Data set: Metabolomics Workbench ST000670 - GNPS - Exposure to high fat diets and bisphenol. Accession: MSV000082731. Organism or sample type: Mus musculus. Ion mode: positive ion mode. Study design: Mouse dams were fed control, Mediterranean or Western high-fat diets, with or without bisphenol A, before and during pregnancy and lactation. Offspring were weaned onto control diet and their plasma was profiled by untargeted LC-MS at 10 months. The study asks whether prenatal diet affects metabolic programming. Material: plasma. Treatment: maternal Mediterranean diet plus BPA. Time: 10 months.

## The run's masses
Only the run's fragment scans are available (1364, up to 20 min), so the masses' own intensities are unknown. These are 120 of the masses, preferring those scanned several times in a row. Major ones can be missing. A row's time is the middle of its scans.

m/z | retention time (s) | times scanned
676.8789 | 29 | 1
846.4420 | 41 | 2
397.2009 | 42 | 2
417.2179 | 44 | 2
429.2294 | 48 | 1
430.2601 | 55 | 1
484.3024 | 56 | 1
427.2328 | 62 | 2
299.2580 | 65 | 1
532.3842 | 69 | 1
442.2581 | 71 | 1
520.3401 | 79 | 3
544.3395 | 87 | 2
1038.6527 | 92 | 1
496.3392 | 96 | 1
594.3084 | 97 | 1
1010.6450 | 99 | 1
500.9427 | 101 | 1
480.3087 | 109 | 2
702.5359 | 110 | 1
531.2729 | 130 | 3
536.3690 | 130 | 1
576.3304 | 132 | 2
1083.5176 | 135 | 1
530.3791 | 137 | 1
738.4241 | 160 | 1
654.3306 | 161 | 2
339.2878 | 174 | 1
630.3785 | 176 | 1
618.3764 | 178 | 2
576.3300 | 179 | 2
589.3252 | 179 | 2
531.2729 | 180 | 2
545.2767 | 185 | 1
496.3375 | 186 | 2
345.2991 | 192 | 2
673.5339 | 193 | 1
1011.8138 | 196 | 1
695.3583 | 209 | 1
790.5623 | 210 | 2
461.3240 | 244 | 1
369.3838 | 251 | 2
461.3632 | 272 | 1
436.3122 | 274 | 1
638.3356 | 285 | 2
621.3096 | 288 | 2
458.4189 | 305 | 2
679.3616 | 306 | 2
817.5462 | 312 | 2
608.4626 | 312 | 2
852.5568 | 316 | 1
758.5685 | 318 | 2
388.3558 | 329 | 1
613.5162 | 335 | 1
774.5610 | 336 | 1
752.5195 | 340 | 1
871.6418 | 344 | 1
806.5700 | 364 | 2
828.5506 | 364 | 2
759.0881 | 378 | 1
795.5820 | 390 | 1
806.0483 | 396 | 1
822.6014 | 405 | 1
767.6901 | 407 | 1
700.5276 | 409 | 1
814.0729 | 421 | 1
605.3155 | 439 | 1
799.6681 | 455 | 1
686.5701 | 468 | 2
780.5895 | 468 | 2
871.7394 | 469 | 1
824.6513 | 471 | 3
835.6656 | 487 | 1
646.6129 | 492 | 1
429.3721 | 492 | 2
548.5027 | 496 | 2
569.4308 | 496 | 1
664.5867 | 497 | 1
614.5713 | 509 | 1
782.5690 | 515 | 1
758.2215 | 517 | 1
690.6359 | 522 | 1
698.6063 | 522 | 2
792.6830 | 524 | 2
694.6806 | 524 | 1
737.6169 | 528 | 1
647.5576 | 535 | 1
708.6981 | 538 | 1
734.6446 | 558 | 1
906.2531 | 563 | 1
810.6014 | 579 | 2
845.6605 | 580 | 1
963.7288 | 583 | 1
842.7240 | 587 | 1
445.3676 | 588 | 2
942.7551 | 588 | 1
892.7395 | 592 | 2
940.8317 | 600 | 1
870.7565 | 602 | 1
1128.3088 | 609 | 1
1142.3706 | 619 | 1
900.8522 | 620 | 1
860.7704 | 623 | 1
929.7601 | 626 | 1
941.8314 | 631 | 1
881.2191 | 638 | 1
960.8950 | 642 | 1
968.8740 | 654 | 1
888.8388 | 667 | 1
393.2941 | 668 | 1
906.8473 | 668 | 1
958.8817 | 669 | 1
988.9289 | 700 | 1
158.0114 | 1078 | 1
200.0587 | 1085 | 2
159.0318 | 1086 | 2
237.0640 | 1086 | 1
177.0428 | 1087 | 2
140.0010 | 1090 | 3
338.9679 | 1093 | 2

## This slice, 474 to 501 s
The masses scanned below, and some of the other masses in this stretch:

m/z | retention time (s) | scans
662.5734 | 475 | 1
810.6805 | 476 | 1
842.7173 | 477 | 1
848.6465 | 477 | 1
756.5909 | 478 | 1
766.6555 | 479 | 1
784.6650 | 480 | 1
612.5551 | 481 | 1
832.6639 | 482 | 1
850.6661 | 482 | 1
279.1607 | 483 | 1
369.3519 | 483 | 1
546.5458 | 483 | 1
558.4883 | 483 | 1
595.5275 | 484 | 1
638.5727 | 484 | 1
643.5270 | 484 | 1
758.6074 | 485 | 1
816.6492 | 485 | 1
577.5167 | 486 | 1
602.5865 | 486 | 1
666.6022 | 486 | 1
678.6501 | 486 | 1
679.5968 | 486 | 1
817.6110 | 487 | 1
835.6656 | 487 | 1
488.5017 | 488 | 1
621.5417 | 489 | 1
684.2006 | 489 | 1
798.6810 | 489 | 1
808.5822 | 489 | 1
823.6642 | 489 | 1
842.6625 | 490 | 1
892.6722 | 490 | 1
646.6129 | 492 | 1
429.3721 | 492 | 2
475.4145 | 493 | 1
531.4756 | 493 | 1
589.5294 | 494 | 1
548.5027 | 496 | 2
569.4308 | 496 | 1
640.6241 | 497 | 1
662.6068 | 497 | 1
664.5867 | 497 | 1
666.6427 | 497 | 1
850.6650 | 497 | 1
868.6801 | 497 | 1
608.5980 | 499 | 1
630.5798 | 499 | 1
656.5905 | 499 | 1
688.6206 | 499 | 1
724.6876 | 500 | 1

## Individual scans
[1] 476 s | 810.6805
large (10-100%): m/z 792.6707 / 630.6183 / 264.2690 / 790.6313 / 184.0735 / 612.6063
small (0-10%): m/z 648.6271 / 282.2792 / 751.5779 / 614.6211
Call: A weak lead: HexCer 42:2;O2, C48H91NO8, [M+H]+. Confidence 0.55.
Assigned peaks:
- 264.2690 = C18H34N+
- 612.6063 = C42H78NO+
- 630.6183 = C42H80NO2+
- 648.6271 = C42H82NO3+
- 792.6707 = C48H90NO7+ (H2O lost)

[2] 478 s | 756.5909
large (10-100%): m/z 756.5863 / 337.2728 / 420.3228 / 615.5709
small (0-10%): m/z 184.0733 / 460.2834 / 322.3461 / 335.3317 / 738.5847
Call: Ion formula C43H83NO7P+; adduct and structure open. Confidence 1.00.
Assigned peaks:
- 184.0733 = C5H15NO4P+
- 322.3461 = C22H44N+
- 335.3317 = C23H43O+
- 337.2728 = C21H37O3+
- 420.3228 = C22H47NO4P+
- 460.2834 = C23H43NO6P+
- 615.5709 = C41H75O3+
- 756.5863 = precursor

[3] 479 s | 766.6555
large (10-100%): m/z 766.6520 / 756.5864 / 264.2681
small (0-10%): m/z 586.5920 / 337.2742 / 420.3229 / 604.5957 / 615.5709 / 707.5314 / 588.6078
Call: Tentative composition C46H88NO7+. Confidence 0.74.
Assigned peaks:
- 264.2681 = C18H34N+
- 337.2742 = C21H37O3+
- 586.5920 = C40H76NO+
- 588.6078 = C40H78NO+
- 615.5709 = C41H75O3+
- 766.6520 = precursor

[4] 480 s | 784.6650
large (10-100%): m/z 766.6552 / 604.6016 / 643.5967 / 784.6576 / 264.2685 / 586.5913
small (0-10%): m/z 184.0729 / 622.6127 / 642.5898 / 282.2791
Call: Ion C46H90NO8+, likely [M+H]+ of C46H89NO8; structure open. Confidence 1.00.
Assigned peaks:
- 264.2685 = C18H34N+
- 586.5913 = C40H76NO+
- 604.6016 = C40H78NO2+
- 622.6127 = C40H80NO3+
- 766.6552 = C46H88NO7+ (H2O lost)
- 784.6576 = precursor

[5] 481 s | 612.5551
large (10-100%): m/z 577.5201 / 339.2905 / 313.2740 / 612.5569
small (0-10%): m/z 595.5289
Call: Level 3: DG 16:0_18:1 | C37H70O5 | [M+NH4]+.
Assigned peaks:
- 313.2740 = C19H37O3+
- 339.2905 = C21H39O3+
- 577.5201 = C37H69O4+ (H2O + NH3 lost)
- 595.5289 = C37H71O5+ (NH3 lost)
- 612.5569 = precursor

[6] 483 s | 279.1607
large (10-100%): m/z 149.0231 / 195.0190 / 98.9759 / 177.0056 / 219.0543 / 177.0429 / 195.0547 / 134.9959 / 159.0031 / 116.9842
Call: Ion C16H23O4+, likely [M+H]+ of C16H22O4; structure open. Some main peaks are unassigned, so the spectrum may be mixed.

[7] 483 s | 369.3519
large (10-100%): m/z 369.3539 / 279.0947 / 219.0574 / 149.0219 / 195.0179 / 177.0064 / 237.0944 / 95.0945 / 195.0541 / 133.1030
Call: Tentative composition C27H45+. A better scan would help confirm this. Some main peaks are unassigned, so the spectrum may be mixed.

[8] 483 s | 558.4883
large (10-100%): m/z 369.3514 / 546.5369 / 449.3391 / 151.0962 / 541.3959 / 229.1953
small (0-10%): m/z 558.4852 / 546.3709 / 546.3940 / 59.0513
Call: Tentative composition C36H64NO3+. Some main peaks are unassigned, so the spectrum may be mixed.

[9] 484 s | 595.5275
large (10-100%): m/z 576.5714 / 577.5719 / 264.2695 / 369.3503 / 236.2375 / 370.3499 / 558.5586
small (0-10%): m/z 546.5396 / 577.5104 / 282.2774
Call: Comes out with scan 5, and together they fit one molecule, C37H70O5, as [M+NH4]+ there and [M+H]+ here. That would make the ion C37H71O5+.

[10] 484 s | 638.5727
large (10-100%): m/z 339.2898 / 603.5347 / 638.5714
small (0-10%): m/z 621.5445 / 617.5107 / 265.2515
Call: [M+NH4]+ of DG 18:1_18:1, C39H72O5 (rule-based lipid annotation).
Assigned peaks:
- 339.2898 = C21H39O3+
- 603.5347 = C39H71O4+ (H2O + NH3 lost)
- 621.5445 = C39H73O5+ (NH3 lost)
- 638.5714 = precursor

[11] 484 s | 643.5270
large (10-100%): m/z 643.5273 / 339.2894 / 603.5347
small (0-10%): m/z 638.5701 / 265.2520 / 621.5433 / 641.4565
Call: Elutes with scan 10, and together they fit one molecule, C39H72O5, as [M+NH4]+ there and [M+Na]+ here. The ion is then C39H72NaO5+.

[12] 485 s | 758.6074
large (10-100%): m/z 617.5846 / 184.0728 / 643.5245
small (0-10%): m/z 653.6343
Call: Tentative composition C43H85NO7P+. Confidence 0.83.
Assigned peaks:
- 184.0728 = C5H15NO4P+
- 617.5846 = C41H77O3+

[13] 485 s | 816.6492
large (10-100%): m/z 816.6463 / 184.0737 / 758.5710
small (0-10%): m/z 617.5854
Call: Ion C46H91NO8P+, likely [M+H]+ of C46H90NO8P; structure open. Confidence 0.83.
Assigned peaks:
- 184.0737 = C5H15NO4P+
- 617.5854 = C41H77O3+
- 758.5710 = C42H81NO8P+ (C4H10 lost)
- 816.6463 = precursor

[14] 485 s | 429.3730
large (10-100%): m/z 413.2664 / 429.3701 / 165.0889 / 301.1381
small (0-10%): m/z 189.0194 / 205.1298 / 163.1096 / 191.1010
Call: Tentative composition C29H49O2+. A better scan would help confirm this. Some main peaks are unassigned, so the spectrum may be mixed.

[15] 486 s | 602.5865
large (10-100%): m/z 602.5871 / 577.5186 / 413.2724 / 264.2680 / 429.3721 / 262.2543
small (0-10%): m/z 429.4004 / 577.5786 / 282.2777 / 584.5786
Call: Tentative composition C40H76NO2+. A better scan would help confirm this.

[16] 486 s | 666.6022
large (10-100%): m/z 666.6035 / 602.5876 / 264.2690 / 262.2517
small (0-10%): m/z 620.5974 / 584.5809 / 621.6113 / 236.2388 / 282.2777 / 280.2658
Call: Ion formula C41H80NO5+; adduct and structure open. Confidence 0.96.
Assigned peaks:
- 236.2388 = C16H30N+
- 262.2517 = C18H32N+
- 264.2690 = C18H34N+
- 282.2777 = C18H36NO+
- 584.5809 = C40H74NO+
- 602.5876 = C40H76NO2+ (CH2O2 + H2O lost)
- 620.5974 = C40H78NO3+ (CH2O2 lost)
- 666.6035 = precursor

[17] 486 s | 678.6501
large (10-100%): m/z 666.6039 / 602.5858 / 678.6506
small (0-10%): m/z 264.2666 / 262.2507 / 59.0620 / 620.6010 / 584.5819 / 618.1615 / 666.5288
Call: Likely inorganic or metal-containing ion. A better scan would help confirm this. Confidence 0.78.

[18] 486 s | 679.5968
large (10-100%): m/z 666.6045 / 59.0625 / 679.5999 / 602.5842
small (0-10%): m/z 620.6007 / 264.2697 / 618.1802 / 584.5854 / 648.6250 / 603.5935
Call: Likely inorganic or metal-containing ion. A better scan would help confirm this. Confidence 0.78.

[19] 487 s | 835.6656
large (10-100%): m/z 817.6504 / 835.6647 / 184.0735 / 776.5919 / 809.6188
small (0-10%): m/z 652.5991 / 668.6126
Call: Probably SM 42:2;O2, C47H93N2O6P, as [M+Na]+. Confidence 0.86.
Assigned peaks:
- 776.5919 = C44H84NNaO6P+ (C3H9N lost)
- 817.6504 = C47H91N2NaO5P+ (H2O lost)
- 835.6647 = precursor

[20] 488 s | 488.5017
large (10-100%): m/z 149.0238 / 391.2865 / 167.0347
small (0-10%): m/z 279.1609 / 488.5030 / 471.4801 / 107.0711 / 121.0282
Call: Ion formula C30H66NO3+; adduct and structure open. A better scan would help confirm this.

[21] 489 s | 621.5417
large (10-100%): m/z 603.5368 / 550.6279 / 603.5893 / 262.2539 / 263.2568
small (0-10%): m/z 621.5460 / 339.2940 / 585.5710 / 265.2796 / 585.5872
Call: Appears at about the same time as scan 10, and the two masses fit one molecule, C39H72O5, as [M+NH4]+ there and [M+H]+ here. From this scan alone: Likely inorganic or metal-containing ion. Confidence 0.80.

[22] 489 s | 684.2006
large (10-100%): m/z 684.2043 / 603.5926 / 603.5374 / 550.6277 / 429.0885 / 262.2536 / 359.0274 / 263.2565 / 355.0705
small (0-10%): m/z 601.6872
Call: Likely siloxane background ion. A better scan would help confirm this. Confidence 0.93.

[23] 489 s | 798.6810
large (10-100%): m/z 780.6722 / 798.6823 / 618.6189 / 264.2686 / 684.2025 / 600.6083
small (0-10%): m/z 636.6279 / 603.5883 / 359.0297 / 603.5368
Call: Ion C47H92NO8+, likely [M+H]+ of C47H91NO8; structure open. Confidence 0.98.
Assigned peaks:
- 264.2686 = C18H34N+
- 600.6083 = C41H78NO+
- 603.5883 = C44H75+
- 618.6189 = C41H80NO2+
- 636.6279 = C41H82NO3+
- 780.6722 = C47H90NO7+ (H2O lost)
- 798.6823 = precursor

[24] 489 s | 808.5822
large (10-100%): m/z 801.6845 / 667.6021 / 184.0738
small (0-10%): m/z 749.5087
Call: Ion formula C44H84NNaO8P+; adduct and structure open.

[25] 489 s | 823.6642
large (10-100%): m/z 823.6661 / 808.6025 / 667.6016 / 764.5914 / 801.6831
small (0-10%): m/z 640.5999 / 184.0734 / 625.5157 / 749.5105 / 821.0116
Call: Ion formula C46H93N2NaO6P+; adduct and structure open. A better scan would help confirm this.

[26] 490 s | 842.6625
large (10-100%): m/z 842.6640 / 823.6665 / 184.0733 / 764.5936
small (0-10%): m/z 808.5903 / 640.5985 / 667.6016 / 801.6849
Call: Tentative composition C48H93NO8P+.

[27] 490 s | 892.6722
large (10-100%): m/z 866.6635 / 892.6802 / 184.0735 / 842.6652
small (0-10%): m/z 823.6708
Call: A weak lead: PC 44:5, C52H94NO8P, [M+H]+. Confidence 0.68.
Assigned peaks:
- 184.0735 = C5H15NO4P+
- 842.6652 = C48H93NO8P+ (C4H2 lost)
- 866.6635 = C50H93NO8P+ (C2H2 lost)
- 892.6802 = precursor

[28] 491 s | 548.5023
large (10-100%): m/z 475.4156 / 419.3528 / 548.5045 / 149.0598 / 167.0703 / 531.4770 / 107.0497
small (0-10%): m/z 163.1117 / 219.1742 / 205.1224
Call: Ion formula C35H66NO3+; adduct and structure open. Confidence 1.00.
Assigned peaks:
- 107.0497 = C7H7O+
- 149.0598 = C9H9O2+
- 163.1117 = C11H15O+
- 167.0703 = C9H11O3+
- 419.3528 = C27H47O3+
- 475.4156 = C31H55O3+ (C4H11N lost)
- 531.4770 = C35H63O3+ (NH3 lost)
- 548.5045 = precursor

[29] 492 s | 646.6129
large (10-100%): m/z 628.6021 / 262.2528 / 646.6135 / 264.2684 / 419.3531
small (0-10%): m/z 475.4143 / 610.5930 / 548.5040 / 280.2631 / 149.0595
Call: Ion C42H80NO3+, likely [M+H]+ of C42H79NO3; structure open. Confidence 0.98.
Assigned peaks:
- 262.2528 = C18H32N+
- 264.2684 = C18H34N+
- 280.2631 = C18H34NO+
- 419.3531 = C27H47O3+
- 475.4143 = C31H55O3+
- 548.5040 = C35H66NO3+ (C7H14 lost)
- 610.5930 = C42H76NO+ (2 H2O lost)
- 628.6021 = C42H78NO2+ (H2O lost)
- 646.6135 = precursor

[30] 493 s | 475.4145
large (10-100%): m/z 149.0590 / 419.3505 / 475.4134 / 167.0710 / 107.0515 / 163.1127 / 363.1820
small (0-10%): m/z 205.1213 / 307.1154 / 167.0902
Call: Tentatively octadecyl 3-(3-tert-butyl-4-hydroxyphenyl)propanoate, CCCCCCCCCCCCCCCCCCOC(=O)CCc1ccc(O)c(C(C)(C)C)c1 or a related isomer (C31H54O3, [M+H]+). Confidence 0.58.
Assigned peaks:
- 149.0590 = C9H9O2+
- 163.1127 = C11H15O+
- 167.0710 = C9H11O3+
- 205.1213 = C13H17O2+
- 419.3505 = C27H47O3+ (C4H8 lost)
- 475.4134 = precursor

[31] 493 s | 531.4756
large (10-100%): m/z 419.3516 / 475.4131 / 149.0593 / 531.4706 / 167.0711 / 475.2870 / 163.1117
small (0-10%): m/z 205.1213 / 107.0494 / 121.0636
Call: [M+H]+ of C35H62O3; probably Irganox 1076, CCCCCCCCCCCCCCCCCCOC(=O)CCc1cc(C(C)(C)C)c(O)c(C(C)(C)C)c1 or a near isomer. Confidence 0.76.
Assigned peaks:
- 107.0494 = C7H7O+
- 121.0636 = C8H9O+
- 149.0593 = C9H9O2+
- 163.1117 = C11H15O+
- 167.0711 = C9H11O3+
- 205.1213 = C13H17O2+
- 419.3516 = C27H47O3+
- 475.4131 = C31H55O3+ (C4H8 lost)

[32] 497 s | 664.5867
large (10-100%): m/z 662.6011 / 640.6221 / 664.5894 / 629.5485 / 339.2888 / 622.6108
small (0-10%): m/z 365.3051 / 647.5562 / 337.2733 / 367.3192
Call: diacylglycerol; DG 38:3; C41H74O5; [M+NH4]+.
Assigned peaks:
- 337.2733 = C21H37O3+
- 339.2888 = C21H39O3+
- 365.3051 = C23H41O3+
- 367.3192 = C23H43O3+
- 629.5485 = C41H73O4+ (H2O + NH3 lost)
- 647.5562 = C41H75O5+ (NH3 lost)
- 664.5894 = precursor

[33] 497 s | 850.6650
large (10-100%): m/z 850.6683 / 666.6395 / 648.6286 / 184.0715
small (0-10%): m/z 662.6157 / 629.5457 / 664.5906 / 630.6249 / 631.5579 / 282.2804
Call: Ion C50H93NO7P+, likely [M+H]+ of C50H92NO7P; structure open. A better scan would help confirm this. Confidence 0.74.
Assigned peaks:
- 282.2804 = C18H36NO+
- 648.6286 = C42H82NO3+
- 662.6157 = C39H85NO4P+
- 666.6395 = C42H84NO4+
- 850.6683 = precursor

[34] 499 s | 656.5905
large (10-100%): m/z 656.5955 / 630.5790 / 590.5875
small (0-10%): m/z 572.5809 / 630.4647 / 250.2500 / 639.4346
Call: A weak lead: Cer 41:2;O2, C41H79NO3, [M+Na]+. This ion alone may not settle the call. Confidence 0.59.
Assigned peaks:
- 572.5809 = C39H74NO+ (C2H5NaO2 lost)
- 656.5955 = precursor

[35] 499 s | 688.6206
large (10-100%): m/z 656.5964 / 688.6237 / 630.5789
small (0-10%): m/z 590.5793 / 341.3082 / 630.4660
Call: Probably Cer 42:1;O3, C42H83NO4, as [M+Na]+. This ion alone may not settle the call. Confidence 0.80.
Assigned peaks:
- 656.5964 = C41H79NNaO3+ (CH4O lost)
- 688.6237 = precursor

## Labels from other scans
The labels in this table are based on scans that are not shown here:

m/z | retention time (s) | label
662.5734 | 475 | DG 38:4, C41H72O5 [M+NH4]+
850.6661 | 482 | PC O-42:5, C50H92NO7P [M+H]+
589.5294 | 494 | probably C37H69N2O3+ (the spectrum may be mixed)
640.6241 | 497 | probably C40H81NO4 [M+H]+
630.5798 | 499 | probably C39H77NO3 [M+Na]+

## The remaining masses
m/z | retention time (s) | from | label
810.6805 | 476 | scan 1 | tentatively HexCer 42:2;O2, C48H91NO8 [M+H]+
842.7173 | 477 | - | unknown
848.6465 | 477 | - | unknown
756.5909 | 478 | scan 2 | C43H83NO7P+
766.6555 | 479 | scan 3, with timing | probably [M+H-H2O]+ of the molecule that gives 784.6650 (C46H89NO8)
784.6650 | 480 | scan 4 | probably C46H89NO8 [M+H]+
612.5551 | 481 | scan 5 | DG 16:0_18:1, C37H70O5 [M+NH4]+
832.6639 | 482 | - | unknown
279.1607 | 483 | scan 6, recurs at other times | probably C16H22O4 [M+H]+ (the spectrum may be mixed) (perhaps background, or a peak's tail)
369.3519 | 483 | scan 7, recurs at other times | tentatively C27H45+ (the spectrum may be mixed) (perhaps background, or a peak's tail)
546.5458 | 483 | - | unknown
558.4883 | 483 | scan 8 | tentatively C36H64NO3+ (the spectrum may be mixed)
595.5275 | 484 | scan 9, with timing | probably [M+H]+ of the molecule that gives 612.5551 (DG 16:0_18:1)
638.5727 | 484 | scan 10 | DG 18:1_18:1, C39H72O5 [M+NH4]+
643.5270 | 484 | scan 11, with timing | probably [M+Na]+ of the molecule that gives 638.5727 (DG 18:1_18:1)
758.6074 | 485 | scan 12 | tentatively C43H85NO7P+
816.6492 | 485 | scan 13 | probably C46H90NO8P [M+H]+
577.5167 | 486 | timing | probably [M+H-H2O]+ of the molecule that gives 612.5551 (DG 16:0_18:1)
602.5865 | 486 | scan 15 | tentatively C40H76NO2+
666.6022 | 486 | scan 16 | C41H80NO5+
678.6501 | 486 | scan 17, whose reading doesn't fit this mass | unknown
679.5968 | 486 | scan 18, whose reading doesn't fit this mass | unknown
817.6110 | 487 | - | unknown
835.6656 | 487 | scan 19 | likely SM 42:2;O2, C47H93N2O6P [M+Na]+
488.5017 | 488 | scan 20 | probably C30H66NO3+
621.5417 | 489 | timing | probably [M+H]+ of the molecule that gives 638.5727 (DG 18:1_18:1)
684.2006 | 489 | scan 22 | probably a siloxane background ion
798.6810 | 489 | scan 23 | probably C47H91NO8 [M+H]+
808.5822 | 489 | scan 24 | probably C44H84NNaO8P+
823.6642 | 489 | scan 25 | probably C46H93N2NaO6P+
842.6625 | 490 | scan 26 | tentatively C48H93NO8P+
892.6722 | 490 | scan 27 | tentatively PC 44:5, C52H94NO8P [M+H]+
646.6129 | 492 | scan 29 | probably C42H79NO3 [M+H]+
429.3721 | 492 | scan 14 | tentatively C29H49O2+ (the spectrum may be mixed)
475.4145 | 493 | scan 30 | tentatively octadecyl 3-(3-tert-butyl-4-hydroxyphenyl)propanoate or an isomer, C31H54O3 [M+H]+, usually a lab contaminant
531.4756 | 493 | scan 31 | likely Irganox 1076 or an isomer, C35H62O3 [M+H]+, usually a lab contaminant
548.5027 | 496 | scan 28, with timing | probably [M+NH4]+ of the molecule that gives 531.4756 (likely Irganox 1076 or an isomer), usually a lab contaminant
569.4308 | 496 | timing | probably [M+K]+ of the molecule that gives 531.4756 (likely Irganox 1076 or an isomer), usually a lab contaminant
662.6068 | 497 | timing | probably [M+Na]+ of the molecule that gives 640.6241 (C40H81NO4)
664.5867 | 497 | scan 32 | DG 38:3, C41H74O5 [M+NH4]+
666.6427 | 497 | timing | probably [M+H]+ of the molecule that gives 688.6206 (likely Cer 42:1;O3)
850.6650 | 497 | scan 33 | probably C50H92NO7P [M+H]+
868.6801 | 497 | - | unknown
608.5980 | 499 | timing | probably [M+H]+ of the molecule that gives 630.5798 (C39H77NO3)
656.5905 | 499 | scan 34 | tentatively Cer 41:2;O2, C41H79NO3 [M+Na]+
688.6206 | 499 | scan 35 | likely Cer 42:1;O3, C42H83NO4 [M+Na]+
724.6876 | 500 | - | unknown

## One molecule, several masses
- At 480 s, 2 masses probably come from one molecule, C46H89NO8: 784.6650 [M+H]+ and 766.6555 [M+H-H2O]+.
- At 481 s, 3 masses probably come from one molecule, DG 16:0_18:1 (C37H70O5): 612.5551 [M+NH4]+, 595.5275 [M+H]+ and 577.5167 [M+H-H2O]+.
- At 484 s, 3 masses probably come from one molecule, DG 18:1_18:1 (C39H72O5): 638.5727 [M+NH4]+, 621.5417 [M+H]+ and 643.5270 [M+Na]+.
- At 493 s, 3 masses probably come from one molecule, likely Irganox 1076 or an isomer (C35H62O3), usually a lab contaminant: 531.4756 [M+H]+, 548.5027 [M+NH4]+ and 569.4308 [M+K]+.
- At 497 s, 2 masses probably come from one molecule, C40H81NO4: 640.6241 [M+H]+ and 662.6068 [M+Na]+.
- At 499 s, 2 masses probably come from one molecule, C39H77NO3: 630.5798 [M+Na]+ and 608.5980 [M+H]+.
- At 499 s, 2 masses probably come from one molecule, likely Cer 42:1;O3 (C42H83NO4): 688.6206 [M+Na]+ and 666.6427 [M+H]+.